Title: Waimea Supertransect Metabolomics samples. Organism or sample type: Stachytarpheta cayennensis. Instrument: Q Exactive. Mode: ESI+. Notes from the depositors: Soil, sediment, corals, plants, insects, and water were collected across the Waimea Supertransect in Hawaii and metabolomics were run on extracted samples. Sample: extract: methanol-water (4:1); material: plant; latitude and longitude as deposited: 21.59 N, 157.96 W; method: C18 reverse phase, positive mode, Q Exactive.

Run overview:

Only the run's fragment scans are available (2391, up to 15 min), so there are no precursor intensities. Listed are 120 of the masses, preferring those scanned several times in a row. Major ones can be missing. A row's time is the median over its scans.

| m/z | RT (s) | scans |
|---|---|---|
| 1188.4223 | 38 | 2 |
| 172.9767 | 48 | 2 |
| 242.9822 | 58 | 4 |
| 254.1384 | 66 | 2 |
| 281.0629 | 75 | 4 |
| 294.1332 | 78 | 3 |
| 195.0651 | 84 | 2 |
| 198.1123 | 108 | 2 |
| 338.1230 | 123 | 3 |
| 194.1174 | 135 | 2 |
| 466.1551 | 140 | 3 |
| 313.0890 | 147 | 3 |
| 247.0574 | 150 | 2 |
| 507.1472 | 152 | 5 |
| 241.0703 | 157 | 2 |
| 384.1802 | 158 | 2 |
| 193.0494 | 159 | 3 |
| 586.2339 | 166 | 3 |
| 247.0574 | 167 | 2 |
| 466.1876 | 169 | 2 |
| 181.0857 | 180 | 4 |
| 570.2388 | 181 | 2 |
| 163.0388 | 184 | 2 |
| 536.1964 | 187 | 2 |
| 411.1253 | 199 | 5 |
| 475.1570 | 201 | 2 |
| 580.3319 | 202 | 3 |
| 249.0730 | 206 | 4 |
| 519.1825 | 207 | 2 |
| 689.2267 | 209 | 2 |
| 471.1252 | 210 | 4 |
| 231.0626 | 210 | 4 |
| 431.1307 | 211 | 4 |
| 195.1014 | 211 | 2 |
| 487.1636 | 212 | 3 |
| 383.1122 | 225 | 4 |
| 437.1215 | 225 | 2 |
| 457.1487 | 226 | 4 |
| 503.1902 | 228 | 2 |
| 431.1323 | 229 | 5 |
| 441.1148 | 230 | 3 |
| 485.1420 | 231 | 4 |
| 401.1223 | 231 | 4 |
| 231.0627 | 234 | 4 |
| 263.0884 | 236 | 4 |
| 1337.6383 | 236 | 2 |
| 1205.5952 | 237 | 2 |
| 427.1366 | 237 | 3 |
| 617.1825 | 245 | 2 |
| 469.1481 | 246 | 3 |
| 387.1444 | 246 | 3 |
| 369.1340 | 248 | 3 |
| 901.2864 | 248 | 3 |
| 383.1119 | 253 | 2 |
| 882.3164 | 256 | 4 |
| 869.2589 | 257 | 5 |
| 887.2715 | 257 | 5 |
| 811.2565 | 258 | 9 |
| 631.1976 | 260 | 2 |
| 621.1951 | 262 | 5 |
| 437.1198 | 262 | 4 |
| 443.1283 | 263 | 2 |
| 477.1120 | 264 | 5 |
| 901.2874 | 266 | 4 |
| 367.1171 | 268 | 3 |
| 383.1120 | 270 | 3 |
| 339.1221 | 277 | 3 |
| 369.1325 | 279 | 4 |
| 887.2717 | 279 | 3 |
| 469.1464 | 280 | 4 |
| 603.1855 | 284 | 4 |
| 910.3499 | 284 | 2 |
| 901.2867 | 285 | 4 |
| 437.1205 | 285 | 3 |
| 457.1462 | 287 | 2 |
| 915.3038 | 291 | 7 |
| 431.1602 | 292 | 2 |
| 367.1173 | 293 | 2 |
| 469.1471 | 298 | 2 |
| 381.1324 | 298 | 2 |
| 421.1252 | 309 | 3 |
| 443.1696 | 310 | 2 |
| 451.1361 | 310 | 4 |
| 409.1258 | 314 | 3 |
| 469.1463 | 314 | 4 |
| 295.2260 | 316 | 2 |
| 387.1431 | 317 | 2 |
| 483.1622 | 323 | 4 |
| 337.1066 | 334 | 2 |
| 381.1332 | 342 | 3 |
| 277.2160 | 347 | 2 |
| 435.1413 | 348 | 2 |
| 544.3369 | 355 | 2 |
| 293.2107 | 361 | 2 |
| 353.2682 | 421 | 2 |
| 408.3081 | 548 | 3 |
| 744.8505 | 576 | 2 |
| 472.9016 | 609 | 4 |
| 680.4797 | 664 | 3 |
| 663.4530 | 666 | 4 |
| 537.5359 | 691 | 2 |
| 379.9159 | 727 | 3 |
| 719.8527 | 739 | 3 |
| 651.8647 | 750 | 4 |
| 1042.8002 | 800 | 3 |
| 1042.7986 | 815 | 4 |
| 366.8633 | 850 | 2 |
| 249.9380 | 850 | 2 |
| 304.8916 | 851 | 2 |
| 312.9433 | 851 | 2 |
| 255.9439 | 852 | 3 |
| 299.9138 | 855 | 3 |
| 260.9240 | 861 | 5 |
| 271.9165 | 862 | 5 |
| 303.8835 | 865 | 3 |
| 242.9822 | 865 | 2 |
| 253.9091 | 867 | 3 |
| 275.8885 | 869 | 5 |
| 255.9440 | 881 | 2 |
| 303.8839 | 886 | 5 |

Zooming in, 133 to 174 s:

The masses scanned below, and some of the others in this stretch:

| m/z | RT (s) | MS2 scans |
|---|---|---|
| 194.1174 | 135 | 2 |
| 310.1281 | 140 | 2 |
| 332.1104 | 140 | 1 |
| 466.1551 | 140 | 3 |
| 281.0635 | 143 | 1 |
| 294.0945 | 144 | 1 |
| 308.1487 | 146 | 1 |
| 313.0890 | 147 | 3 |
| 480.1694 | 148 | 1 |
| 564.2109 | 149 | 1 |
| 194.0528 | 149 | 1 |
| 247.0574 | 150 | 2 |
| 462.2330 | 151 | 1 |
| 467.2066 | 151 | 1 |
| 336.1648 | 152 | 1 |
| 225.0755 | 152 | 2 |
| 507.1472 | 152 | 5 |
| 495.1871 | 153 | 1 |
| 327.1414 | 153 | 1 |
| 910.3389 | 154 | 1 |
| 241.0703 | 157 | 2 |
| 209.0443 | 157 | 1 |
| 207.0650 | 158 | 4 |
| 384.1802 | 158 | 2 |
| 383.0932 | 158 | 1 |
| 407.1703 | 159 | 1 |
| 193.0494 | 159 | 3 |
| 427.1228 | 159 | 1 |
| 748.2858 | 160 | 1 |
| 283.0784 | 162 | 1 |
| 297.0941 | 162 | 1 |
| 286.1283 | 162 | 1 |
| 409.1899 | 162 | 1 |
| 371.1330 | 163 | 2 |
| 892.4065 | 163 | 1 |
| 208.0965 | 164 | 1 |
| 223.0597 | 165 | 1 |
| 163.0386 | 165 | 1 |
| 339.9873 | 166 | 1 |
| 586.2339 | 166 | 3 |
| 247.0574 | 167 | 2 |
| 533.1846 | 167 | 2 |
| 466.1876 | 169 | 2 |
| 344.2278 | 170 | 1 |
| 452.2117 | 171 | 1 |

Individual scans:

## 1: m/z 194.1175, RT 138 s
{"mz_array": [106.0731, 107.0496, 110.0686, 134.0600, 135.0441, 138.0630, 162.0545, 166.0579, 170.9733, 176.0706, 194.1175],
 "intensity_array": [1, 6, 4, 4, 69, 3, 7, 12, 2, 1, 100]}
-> Mass differences fit C3H9N to 135.0441. The ion is C11H16NO2+. This scan alone may not settle the call.

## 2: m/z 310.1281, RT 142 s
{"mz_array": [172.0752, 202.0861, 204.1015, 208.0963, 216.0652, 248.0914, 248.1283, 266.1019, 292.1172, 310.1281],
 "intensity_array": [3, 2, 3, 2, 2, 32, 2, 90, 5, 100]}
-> The ion is C15H20NO6+.
Structure candidates for C15H19NO6 [M+H]+, most likely first:
9% methyl 2-amino-3,4-bis(1,3-dioxolan-2-yl)-6-methylbenzoate, COC(=O)c1c(C)cc(C2OCCO2)c(C2OCCO2)c1N
3% CCC1(O)c2cc3n(c(=O)c2COC1O)CCC31OCCO1
88% something else

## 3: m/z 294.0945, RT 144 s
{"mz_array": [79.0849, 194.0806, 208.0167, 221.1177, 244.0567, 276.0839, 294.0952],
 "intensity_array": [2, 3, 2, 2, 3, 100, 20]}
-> Mass differences fit H2O to 276.0839. Ion formula probably C12H17NNaO6+.

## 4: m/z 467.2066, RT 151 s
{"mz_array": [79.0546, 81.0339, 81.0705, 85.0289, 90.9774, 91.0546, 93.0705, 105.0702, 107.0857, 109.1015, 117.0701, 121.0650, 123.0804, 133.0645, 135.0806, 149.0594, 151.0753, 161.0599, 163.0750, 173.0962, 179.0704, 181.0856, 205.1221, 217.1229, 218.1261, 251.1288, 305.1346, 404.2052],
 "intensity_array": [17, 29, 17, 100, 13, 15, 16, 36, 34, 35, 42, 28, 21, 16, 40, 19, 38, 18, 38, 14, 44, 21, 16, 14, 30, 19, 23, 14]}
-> Low-mass fragments fit 135.0806 C9H11O+, 117.0701 C9H9+, 109.1015 C8H13+, 105.0702 C8H9+, 85.0289 C4H5O2+. No formula scored well. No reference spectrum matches.

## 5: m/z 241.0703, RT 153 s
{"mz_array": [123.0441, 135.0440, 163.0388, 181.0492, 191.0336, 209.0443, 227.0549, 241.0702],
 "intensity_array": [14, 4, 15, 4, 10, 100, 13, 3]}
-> Likely formula C11H12O6 ([M+H]+, ion C11H13O6+).

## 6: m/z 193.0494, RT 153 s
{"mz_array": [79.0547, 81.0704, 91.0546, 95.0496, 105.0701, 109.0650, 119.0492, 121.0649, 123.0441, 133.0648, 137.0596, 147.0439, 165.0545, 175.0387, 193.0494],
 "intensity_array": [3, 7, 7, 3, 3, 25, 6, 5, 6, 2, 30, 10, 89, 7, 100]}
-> The ion is C10H9O4+. May be an in-source fragment.

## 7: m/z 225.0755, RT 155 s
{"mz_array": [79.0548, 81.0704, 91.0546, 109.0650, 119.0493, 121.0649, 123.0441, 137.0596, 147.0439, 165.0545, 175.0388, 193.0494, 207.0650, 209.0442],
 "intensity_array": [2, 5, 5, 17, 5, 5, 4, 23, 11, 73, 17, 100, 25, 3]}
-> Likely formula C11H12O5 ([M+H]+, ion C11H13O5+).
Structure candidates for C11H12O5 [M+H]+, most likely first:
7% COC1OC(=O)c2c(O)c(C)c(O)c(C)c21 (in silico)
6% COC(=O)C1=COC2OCC34OC3CC1C24
4% COC(=O)c1c(C)cc(=O)c(O)c(O)c1C
83% something else

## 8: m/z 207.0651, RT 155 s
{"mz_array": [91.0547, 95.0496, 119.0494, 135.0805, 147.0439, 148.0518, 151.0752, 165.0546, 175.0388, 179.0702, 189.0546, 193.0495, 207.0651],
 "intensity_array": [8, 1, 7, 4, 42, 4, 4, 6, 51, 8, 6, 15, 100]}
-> The ion is C11H11O4+.

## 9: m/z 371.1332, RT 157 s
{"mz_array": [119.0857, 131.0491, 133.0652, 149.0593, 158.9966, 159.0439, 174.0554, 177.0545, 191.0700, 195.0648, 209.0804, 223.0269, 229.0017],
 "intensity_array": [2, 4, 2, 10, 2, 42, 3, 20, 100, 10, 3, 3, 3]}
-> The ion is C17H23O9+.

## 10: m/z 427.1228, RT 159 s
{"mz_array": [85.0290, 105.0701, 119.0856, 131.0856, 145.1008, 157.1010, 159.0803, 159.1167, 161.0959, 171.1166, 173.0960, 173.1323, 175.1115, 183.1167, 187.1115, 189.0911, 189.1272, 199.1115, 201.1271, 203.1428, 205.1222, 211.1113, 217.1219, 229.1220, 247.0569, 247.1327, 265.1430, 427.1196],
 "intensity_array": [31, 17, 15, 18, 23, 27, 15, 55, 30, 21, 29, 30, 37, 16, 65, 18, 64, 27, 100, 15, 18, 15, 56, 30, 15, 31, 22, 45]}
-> [M+Na]+ of C17H24O11; a weak lead is Theviridoside, COC(=O)C1=COC(OC2OC(CO)C(O)C(O)C2O)C2C(CO)=CCC12O or something close to it.
Structure candidates for C17H24O11 [M+Na]+, most likely first:
20% Theviridoside, COC(=O)C1=COC(OC2OC(CO)C(O)C(O)C2O)C2C(CO)=CCC12O
6% hastatoside, COC(=O)C1=COC(OC2OC(CO)C(O)C(O)C2O)C2C(C)CC(=O)C12O
6% gardenoside, COC(=O)C1=COC(OC2OC(CO)C(O)C(O)C2O)C2C1C=CC2(O)CO
5% COC(=O)C1=COC(OC2OC(CO)C(O)C(O)C2O)C2C1(O)CC1OC12C
63% something else

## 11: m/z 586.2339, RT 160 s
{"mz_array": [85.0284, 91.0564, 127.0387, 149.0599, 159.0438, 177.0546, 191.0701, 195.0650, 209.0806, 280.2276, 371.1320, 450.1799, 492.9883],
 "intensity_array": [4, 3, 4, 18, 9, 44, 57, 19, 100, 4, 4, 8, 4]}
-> Likely formula C23H36O16 ([M+NH4]+, ion C23H40NO16+). Likely class: Prenol lipids.
Structure candidates for C23H36O16 [M+NH4]+, most likely first:
12% COC(=O)C1=COC(OC2OC(COC3OC(CO)C(O)C(O)C3O)C(O)C(O)C2O)C2C(C)(O)CCC12O
6% COC(=O)C1=COC(OC2OC(COC3OC(CO)C(O)C(O)C3O)C(O)C(O)C2O)C2C(C)C(O)CC12O
82% something else

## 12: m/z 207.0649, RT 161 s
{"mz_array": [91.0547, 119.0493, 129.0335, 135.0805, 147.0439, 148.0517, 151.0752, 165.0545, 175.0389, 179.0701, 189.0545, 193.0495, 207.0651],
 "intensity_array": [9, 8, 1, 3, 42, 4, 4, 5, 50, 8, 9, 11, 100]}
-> The ion is C11H11O4+.

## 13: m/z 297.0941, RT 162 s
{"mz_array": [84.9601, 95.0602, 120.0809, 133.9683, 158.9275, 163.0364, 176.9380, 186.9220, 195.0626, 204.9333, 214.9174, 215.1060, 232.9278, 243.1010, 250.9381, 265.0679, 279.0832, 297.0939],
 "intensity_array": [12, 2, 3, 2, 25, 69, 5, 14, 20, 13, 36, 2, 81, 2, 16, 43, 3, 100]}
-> Mass differences fit CH4O to 265.0679. The ion is C12H18NaO7+. This scan alone may not settle the call.

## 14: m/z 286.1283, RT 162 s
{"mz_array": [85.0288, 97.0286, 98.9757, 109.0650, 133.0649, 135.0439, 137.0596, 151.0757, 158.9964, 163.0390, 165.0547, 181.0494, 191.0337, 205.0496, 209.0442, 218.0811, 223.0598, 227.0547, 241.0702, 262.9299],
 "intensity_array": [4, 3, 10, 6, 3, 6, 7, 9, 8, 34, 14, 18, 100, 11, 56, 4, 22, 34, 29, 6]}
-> Mass differences fit C2H7N to 241.0702, C3H9N to 227.0547. Likely formula C13H16O6 ([M+NH4]+, ion C13H20NO6+).

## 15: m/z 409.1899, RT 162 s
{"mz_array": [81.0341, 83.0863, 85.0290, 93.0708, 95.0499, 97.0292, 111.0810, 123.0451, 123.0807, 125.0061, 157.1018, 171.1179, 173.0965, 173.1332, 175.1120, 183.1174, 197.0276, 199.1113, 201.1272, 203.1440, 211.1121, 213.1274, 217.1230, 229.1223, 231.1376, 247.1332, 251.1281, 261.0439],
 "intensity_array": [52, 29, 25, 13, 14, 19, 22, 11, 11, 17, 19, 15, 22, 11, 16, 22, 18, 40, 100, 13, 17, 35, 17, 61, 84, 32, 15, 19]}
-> Low-mass fragments fit 173.1332 C13H17+, 157.1018 C12H13+, 123.0807 C8H11O+, 111.0810 C7H11O+, 85.0290 C4H5O2+. Candidate ion formulas, none certain: C19H29N4O4S+ 0.17. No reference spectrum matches.

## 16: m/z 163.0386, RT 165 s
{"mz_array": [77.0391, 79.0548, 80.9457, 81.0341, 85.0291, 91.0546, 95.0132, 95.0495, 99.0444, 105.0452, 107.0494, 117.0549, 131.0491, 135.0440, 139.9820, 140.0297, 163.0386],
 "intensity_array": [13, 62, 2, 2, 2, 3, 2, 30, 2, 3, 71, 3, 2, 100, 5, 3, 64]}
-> The ion is C9H7O3+.

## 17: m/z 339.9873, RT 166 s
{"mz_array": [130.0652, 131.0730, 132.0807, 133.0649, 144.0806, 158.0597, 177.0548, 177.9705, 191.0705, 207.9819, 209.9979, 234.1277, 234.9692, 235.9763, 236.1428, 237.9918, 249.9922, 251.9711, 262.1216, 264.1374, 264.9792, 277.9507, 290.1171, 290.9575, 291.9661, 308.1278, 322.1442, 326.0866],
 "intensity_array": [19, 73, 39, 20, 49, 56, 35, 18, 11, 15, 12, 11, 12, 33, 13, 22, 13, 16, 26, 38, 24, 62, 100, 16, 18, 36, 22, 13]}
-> Reads as inorganic or metal-containing ion. This scan alone may not settle the call.

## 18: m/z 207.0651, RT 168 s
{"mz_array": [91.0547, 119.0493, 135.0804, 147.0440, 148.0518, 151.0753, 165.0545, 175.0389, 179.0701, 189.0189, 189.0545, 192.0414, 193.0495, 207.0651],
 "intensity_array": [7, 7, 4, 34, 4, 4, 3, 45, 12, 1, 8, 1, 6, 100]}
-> The ion is C11H11O4+.

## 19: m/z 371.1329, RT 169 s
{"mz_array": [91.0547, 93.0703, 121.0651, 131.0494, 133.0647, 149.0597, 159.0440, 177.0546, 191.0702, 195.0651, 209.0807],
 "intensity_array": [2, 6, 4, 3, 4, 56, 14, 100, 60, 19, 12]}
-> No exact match. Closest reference: Dehydrologanin, COC(=O)C1=COC(OC2OC(CO)C(O)C(O)C2O)C2C(C)C(=O)CC12 ([M+H]+ 389.1442), shifted by -18.0106 (-H2O). That gives C17H23O9+. Reads as water lost: an anhydro form, or an in-source dehydration ion of the same compound. The link is tentative.

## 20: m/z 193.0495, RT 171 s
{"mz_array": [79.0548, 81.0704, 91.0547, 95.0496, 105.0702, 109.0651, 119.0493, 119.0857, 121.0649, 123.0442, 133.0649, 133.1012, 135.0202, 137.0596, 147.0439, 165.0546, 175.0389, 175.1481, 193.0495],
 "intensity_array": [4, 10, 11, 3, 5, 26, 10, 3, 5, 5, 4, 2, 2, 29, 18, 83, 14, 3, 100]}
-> The ion is C10H9O4+. May be an in-source fragment.

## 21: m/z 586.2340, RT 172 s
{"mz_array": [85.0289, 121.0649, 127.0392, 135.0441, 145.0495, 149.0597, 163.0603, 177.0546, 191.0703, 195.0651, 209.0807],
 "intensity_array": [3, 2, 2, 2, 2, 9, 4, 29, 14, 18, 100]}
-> Likely formula C23H36O16 ([M+NH4]+, ion C23H40NO16+). Likely class: Prenol lipids.
Structure candidates for C23H36O16 [M+NH4]+, most likely first:
12% COC(=O)C1=COC(OC2OC(COC3OC(CO)C(O)C(O)C3O)C(O)C(O)C2O)C2C(C)(O)CCC12O
6% COC(=O)C1=COC(OC2OC(COC3OC(CO)C(O)C(O)C3O)C(O)C(O)C2O)C2C(C)C(O)CC12O
82% something else

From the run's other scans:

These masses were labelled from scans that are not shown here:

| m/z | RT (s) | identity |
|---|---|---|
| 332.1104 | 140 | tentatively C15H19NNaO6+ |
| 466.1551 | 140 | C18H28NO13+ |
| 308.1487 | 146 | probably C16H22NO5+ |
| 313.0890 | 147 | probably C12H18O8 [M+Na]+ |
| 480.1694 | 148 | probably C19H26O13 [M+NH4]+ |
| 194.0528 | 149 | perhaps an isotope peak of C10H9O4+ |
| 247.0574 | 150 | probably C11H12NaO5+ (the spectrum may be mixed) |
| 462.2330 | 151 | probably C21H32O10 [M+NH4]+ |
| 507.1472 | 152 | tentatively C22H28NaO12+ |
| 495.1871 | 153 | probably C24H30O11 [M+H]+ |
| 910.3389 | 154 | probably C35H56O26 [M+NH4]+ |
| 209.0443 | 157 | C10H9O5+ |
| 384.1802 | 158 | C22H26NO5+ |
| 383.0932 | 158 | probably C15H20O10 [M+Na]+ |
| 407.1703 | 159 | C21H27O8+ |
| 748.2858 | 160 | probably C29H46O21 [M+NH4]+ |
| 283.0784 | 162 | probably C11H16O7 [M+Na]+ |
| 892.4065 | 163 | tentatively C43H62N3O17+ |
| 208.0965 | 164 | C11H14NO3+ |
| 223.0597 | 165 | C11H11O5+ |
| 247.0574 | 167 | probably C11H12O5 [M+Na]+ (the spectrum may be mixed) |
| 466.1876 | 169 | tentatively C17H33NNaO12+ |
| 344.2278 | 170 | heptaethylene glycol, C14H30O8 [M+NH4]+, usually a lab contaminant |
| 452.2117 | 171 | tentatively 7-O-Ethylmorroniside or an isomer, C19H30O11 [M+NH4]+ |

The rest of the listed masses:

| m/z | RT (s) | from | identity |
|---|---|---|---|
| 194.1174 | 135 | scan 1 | probably C11H16NO2+ |
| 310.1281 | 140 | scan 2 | C15H20NO6+ |
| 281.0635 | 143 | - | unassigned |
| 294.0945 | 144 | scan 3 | tentatively C12H17NNaO6+ |
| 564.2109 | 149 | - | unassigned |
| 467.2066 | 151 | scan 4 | unassigned |
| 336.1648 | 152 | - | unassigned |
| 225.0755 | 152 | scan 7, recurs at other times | probably C11H12O5 [M+H]+ (perhaps background, or a peak's tail) |
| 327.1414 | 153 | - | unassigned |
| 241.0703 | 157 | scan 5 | probably C11H12O6 [M+H]+ |
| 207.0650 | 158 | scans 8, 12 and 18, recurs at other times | C11H11O4+ (perhaps background, or a peak's tail) |
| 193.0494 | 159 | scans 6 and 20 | C10H9O4+ |
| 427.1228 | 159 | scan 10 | tentatively Theviridoside or an isomer, C17H24O11 [M+Na]+ |
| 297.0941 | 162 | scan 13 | probably C12H18NaO7+ |
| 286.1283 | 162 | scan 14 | probably C13H16O6 [M+NH4]+ |
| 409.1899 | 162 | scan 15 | unassigned |
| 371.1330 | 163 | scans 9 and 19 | C17H23O9+ |
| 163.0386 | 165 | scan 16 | C9H7O3+ |
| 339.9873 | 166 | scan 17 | probably an inorganic or metal-containing ion |
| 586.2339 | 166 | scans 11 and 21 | probably C23H36O16 [M+NH4]+ |
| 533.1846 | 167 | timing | probably [M+H-2H2O]+ of the molecule that gives 586.2339 (C23H36O16) |

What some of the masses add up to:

- At 166 s, 2 masses probably come from one molecule, C23H36O16: 586.2339 [M+NH4]+ and 533.1846 [M+H-2H2O]+.